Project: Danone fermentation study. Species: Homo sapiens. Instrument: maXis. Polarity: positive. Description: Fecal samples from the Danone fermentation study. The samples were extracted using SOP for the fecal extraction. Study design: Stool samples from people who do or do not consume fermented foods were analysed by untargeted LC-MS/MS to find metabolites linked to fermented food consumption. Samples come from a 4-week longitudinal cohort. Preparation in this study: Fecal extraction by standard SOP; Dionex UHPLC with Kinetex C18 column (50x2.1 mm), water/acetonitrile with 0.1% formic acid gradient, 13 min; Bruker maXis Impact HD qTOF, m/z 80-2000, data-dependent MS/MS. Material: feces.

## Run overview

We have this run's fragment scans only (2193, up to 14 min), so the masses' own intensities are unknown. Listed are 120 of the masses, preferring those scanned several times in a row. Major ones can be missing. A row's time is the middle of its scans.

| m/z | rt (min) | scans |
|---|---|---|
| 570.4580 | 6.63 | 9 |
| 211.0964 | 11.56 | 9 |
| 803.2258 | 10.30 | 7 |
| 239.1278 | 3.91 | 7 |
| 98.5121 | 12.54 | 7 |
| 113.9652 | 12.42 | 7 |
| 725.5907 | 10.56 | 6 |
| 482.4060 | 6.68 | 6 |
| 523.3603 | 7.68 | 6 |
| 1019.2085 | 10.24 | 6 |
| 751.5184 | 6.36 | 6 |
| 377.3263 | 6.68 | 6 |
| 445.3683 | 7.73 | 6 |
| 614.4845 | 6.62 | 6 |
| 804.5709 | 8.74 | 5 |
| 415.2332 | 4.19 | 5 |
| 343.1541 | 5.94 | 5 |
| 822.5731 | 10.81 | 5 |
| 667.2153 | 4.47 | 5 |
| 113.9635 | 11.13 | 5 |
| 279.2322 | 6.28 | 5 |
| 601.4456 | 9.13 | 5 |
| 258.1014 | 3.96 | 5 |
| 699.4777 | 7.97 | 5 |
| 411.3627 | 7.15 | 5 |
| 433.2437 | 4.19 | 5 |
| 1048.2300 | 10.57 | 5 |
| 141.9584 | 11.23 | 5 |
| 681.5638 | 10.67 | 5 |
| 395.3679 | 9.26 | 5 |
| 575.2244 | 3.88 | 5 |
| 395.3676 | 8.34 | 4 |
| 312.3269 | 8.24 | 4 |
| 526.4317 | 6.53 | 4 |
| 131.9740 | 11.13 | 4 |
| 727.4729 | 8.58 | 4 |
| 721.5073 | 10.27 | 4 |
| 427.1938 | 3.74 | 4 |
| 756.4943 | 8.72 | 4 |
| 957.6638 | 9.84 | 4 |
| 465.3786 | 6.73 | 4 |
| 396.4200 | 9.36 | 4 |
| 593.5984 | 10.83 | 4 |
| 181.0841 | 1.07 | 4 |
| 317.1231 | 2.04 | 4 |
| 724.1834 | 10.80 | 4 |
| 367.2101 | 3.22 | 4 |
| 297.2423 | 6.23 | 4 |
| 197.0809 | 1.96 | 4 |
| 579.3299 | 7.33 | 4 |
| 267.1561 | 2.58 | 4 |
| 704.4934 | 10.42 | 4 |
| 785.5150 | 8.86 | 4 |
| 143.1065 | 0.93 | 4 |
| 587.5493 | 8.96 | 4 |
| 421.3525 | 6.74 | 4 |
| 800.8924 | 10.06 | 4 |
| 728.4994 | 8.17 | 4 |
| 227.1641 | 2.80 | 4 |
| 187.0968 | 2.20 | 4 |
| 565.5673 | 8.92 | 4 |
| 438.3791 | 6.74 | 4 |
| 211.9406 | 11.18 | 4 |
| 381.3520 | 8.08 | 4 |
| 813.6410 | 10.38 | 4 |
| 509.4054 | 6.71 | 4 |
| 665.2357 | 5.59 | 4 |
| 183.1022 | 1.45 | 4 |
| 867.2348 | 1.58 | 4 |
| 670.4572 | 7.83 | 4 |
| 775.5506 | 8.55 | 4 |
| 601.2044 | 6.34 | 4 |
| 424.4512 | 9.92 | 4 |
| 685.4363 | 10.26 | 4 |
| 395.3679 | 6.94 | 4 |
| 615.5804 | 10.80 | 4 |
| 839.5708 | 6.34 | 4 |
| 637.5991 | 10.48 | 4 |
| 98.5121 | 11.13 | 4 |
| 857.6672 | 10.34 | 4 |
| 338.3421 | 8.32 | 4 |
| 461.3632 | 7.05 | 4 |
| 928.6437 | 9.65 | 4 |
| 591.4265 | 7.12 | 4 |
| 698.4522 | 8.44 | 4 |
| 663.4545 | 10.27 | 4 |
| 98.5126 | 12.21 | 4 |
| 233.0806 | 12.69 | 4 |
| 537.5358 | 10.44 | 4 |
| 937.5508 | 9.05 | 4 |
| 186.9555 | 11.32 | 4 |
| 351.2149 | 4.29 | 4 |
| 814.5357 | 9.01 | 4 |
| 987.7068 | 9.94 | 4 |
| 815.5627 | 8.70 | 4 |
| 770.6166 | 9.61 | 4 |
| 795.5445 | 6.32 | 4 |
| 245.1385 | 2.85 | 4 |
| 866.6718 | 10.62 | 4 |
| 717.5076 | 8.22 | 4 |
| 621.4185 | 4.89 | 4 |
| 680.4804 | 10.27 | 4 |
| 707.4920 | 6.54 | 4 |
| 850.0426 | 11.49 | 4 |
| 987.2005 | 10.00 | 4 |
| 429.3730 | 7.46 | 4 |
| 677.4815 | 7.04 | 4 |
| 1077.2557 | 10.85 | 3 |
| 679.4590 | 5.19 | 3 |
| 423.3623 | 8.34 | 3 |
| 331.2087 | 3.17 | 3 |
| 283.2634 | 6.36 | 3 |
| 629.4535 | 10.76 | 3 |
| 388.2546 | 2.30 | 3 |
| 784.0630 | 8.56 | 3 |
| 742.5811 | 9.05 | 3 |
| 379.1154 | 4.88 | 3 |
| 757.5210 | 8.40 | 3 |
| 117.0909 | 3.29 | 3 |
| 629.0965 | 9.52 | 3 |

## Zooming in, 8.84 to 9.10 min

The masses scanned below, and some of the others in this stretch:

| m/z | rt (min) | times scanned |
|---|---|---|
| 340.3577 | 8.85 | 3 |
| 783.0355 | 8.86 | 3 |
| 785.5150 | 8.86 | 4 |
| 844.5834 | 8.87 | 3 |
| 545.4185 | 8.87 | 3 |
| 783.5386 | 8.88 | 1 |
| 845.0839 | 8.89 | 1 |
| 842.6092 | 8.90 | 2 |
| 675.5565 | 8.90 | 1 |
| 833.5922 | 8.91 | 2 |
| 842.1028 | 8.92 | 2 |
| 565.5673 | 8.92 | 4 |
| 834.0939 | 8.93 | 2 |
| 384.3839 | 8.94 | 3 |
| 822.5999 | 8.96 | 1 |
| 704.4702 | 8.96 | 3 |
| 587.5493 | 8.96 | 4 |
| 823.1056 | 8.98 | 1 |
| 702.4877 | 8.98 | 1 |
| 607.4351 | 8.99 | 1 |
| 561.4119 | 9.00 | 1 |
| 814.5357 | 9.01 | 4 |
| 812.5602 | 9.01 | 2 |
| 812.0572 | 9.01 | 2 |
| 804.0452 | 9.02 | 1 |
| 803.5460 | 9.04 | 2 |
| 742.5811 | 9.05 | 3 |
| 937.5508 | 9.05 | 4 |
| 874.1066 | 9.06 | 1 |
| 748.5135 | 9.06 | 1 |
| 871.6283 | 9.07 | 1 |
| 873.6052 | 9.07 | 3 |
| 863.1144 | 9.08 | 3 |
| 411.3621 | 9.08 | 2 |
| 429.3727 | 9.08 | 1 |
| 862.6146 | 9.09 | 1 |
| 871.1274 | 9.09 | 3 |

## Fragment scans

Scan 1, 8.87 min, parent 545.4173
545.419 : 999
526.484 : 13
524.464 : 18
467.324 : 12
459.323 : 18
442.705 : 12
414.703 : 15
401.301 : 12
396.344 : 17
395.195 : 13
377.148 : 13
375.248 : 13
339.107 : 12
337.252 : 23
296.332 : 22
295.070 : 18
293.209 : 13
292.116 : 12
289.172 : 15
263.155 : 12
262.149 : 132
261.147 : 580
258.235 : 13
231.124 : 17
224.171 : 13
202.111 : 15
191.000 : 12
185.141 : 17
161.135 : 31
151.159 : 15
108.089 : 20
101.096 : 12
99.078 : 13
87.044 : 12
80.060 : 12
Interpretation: Tentative composition C34H57O5+. A better scan would help confirm this.
Peaks:
m/z 545.419 C34H57O5+ (precursor)
m/z 261.147 C16H21O3+

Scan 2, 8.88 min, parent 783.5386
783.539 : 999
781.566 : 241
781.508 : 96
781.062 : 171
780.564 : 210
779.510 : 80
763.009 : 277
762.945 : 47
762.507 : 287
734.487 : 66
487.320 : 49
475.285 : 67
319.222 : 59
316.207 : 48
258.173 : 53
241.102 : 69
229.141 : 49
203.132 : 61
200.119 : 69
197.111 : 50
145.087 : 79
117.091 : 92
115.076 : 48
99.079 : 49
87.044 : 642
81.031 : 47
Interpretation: By mass alone: 115.076 C6H11O2+, 87.044 C4H7O2+.

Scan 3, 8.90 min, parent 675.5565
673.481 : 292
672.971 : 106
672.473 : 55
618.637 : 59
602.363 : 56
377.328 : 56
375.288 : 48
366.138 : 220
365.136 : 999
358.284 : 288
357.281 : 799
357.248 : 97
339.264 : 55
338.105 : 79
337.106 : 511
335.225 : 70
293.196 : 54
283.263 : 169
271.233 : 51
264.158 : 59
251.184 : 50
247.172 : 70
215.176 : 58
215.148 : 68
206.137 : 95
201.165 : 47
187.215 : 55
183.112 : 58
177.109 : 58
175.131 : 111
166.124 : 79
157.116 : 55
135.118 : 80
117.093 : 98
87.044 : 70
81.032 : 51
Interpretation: Tentative composition C42H75O6+. A better scan would help confirm this.

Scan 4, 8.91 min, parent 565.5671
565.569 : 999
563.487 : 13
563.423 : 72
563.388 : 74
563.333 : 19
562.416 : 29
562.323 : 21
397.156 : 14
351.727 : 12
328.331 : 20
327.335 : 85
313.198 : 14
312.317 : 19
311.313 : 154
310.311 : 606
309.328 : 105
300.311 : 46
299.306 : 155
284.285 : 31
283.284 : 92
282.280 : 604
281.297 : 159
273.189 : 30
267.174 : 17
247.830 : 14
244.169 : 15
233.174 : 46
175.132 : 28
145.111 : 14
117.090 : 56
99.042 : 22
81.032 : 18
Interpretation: [M+H]+ of C36H72N2O2; probably N-[2-(hexadecanoylamino)ethyl]octadecanamide, CCCCCCCCCCCCCCCCCC(=O)NCCNC(=O)CCCCCCCCCCCCCCC or a near isomer. Class: Fatty Acyls. A better scan would help confirm this.
Peaks:
m/z 565.569 C36H73N2O2+ (precursor)
m/z 310.311 C20H40NO+
m/z 309.328 C20H41N2+
m/z 299.306 C18H39N2O+
m/z 282.280 C18H36NO+

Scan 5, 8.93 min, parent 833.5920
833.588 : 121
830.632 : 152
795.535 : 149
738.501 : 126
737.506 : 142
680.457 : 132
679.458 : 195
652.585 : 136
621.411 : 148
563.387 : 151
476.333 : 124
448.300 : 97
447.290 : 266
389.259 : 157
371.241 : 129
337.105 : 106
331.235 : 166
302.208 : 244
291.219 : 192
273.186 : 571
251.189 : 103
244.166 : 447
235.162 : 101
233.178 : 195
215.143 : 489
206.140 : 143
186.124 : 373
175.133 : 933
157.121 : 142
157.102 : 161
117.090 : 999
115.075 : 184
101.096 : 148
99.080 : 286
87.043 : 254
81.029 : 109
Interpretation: By mass alone: 157.102 C12H13+, 115.075 C6H11O2+, 101.096 C6H13O+, 87.043 C4H7O2+.

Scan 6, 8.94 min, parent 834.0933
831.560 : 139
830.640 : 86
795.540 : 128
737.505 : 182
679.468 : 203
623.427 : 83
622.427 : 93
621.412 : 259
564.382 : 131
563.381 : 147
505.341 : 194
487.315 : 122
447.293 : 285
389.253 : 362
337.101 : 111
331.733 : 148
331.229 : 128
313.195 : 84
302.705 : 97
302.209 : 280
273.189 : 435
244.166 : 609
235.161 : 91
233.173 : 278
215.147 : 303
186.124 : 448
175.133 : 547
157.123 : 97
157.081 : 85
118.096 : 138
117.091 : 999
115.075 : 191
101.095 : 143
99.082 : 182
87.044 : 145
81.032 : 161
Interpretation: By mass alone: 117.091 C6H13O2+, 87.044 C4H7O2+.

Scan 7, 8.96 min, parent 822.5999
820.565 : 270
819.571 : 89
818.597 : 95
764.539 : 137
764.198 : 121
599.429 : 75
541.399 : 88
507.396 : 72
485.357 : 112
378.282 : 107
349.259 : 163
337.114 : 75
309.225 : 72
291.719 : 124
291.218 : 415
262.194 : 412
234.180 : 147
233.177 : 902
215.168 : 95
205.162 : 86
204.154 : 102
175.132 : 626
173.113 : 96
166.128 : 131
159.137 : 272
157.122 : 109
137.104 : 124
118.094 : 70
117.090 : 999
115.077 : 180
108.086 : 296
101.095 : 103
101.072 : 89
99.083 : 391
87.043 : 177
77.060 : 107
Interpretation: By mass alone: 101.072 C4H9N2O+, 77.060 C3H9O2+.

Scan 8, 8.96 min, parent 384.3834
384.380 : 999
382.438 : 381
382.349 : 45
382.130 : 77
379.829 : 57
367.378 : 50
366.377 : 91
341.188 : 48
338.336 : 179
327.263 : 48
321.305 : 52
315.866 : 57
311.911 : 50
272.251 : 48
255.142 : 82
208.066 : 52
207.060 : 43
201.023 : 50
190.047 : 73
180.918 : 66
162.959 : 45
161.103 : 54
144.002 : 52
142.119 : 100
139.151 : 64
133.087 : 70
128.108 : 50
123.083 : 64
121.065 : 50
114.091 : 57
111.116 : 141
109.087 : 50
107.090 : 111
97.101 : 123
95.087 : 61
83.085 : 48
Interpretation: By mass alone: 133.087 C6H13O3+, 97.101 C7H13+, 83.085 C6H11+. Possible markers: 133.087 (polyethylene glycol unit).

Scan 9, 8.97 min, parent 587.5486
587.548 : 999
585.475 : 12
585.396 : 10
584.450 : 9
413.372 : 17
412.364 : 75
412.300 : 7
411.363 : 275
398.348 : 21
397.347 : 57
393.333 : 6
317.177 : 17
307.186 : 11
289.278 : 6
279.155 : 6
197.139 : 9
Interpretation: Appears at about the same time as scan 4, and together they fit one molecule, C36H72N2O2, as [M+H]+ there and [M+Na]+ here. The ion is then C36H72N2NaO2+.

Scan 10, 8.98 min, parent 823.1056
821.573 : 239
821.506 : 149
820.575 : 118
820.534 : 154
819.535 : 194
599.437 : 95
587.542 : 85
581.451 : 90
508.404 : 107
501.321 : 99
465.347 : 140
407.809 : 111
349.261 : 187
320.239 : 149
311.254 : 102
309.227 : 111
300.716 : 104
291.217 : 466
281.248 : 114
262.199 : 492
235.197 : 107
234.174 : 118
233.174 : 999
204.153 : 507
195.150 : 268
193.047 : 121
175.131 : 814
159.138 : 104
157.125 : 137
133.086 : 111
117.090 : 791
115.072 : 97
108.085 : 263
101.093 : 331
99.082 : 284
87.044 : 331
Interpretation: By mass alone: 159.138 C9H19O2+, 87.044 C4H7O2+.

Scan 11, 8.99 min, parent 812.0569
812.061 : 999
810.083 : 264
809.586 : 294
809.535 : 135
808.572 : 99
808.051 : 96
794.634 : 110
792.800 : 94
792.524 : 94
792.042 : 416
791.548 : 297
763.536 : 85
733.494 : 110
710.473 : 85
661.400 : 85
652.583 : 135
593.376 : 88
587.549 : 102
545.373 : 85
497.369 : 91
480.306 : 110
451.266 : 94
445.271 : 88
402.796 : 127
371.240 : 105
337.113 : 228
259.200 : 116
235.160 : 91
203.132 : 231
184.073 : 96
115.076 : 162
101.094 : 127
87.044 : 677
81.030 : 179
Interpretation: By mass alone: 115.076 C6H11O2+, 87.044 C4H7O2+.

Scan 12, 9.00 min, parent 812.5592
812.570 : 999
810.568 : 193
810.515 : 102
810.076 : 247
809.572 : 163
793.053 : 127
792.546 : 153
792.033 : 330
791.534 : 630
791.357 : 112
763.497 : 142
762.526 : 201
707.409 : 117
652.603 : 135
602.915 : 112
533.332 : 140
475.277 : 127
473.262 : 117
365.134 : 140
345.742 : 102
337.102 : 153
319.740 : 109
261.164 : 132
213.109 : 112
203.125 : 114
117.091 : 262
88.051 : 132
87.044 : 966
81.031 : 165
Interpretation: By mass alone: 117.091 C6H13O2+, 87.044 C4H7O2+.

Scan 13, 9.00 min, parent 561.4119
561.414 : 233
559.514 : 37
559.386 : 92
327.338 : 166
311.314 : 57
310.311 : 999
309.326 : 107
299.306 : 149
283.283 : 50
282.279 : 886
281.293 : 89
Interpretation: Candidate ion formulas, none certain: C29H57N2O8+ 0.09.

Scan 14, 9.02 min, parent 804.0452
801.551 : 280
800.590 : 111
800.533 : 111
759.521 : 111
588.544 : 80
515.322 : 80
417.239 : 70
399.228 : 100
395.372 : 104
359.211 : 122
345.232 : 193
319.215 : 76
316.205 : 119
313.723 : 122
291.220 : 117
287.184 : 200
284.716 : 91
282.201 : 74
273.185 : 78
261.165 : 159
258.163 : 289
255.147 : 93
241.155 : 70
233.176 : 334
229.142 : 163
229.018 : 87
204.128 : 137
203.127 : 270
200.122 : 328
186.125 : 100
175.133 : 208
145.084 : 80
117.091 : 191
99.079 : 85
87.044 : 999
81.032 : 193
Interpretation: By mass alone: 117.091 C6H13O2+, 87.044 C4H7O2+.

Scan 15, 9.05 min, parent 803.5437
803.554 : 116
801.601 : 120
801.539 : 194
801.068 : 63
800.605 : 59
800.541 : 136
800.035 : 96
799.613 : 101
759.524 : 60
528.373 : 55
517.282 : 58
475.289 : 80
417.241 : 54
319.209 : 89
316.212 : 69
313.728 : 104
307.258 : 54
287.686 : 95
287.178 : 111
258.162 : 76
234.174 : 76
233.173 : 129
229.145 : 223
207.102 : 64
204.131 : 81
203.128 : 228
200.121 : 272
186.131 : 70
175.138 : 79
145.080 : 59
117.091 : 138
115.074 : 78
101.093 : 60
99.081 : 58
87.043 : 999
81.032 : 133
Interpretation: Tentative composition C48H76NaO8+.
Peaks:
m/z 517.282 C29H41O8+
m/z 233.173 C12H25O4+
m/z 207.102 C12H15O3+
m/z 203.128 C10H19O4+
m/z 117.091 C6H13O2+
m/z 99.081 C6H11O+
m/z 87.043 C4H7O2+
m/z 81.032 C3H6NaO+

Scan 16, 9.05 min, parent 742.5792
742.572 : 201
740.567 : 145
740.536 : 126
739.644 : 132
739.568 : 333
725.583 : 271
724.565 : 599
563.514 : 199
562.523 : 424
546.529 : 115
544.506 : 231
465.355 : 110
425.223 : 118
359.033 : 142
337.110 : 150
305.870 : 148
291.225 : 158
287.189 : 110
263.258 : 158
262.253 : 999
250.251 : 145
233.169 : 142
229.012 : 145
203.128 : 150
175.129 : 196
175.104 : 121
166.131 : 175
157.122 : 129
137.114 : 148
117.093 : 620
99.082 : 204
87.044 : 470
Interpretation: Tentatively the lipid HexCer 36:2;O3 (C42H79NO9, [M+H]+).

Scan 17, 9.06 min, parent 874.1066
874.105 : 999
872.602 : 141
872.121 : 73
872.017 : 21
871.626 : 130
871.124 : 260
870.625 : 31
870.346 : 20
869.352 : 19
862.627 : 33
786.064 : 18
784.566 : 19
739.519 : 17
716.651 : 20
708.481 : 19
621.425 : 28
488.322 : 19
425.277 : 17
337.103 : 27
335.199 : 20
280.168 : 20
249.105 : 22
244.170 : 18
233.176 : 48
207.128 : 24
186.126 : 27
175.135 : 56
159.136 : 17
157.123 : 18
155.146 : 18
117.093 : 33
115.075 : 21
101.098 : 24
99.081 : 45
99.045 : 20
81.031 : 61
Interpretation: By mass alone: 157.123 C9H17O2+, 99.081 C6H11O+, 99.045 C5H7O2+.

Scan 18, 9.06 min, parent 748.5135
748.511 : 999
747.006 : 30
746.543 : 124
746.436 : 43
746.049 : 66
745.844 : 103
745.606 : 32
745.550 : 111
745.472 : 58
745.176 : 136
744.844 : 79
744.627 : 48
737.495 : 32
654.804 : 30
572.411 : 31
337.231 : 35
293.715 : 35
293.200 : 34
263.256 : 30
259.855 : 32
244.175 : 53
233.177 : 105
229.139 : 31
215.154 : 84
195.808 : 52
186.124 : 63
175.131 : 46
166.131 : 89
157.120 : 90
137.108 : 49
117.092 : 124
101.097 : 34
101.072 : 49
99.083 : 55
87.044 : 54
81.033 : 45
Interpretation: By mass alone: 137.108 C8H13N2+, 117.092 C6H13O2+, 101.072 C4H9N2O+, 87.044 C4H7O2+.

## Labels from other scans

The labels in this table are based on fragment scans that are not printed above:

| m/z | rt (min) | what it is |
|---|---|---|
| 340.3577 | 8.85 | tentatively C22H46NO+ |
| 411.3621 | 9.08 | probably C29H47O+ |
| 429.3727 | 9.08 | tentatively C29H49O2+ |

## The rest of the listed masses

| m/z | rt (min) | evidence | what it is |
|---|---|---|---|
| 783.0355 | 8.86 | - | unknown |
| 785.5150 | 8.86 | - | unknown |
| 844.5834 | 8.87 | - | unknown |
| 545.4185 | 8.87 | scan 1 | tentatively C34H57O5+ |
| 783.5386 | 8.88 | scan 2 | unknown |
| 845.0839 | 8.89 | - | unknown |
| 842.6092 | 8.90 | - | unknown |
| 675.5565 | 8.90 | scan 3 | tentatively C42H75O6+ |
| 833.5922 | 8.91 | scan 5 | unknown |
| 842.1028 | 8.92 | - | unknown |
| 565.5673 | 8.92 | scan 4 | likely N-[2-(hexadecanoylamino)ethyl]octadecanamide or an isomer, C36H72N2O2 [M+H]+, usually a lab contaminant |
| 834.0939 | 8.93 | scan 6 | unknown |
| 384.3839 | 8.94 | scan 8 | unknown |
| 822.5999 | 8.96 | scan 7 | unknown |
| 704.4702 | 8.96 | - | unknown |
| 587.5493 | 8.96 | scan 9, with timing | probably [M+Na]+ of the molecule that gives 565.5673 (likely N-[2-(hexadecanoylamino)ethyl]octadecanamide or an isomer), usually a lab contaminant |
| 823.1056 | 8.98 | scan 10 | unknown |
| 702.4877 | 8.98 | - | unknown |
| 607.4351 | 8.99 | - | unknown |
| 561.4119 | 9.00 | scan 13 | unknown |
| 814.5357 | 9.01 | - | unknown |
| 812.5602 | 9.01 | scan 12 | unknown |
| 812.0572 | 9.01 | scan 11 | unknown |
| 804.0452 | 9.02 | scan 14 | unknown |
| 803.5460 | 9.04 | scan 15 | tentatively C48H76NaO8+ |
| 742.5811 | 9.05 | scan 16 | tentatively HexCer 36:2;O3, C42H79NO9 [M+H]+ |
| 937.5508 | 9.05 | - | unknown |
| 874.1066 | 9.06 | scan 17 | unknown |
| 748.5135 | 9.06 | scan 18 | unknown |
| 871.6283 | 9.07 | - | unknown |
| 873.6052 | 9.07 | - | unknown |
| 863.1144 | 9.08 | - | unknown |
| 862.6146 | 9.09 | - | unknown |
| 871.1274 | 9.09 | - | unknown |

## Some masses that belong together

- At 8.92 min, 2 masses probably come from one molecule, likely N-[2-(hexadecanoylamino)ethyl]octadecanamide or an isomer (C36H72N2O2), usually a lab contaminant: 565.5673 [M+H]+ and 587.5493 [M+Na]+.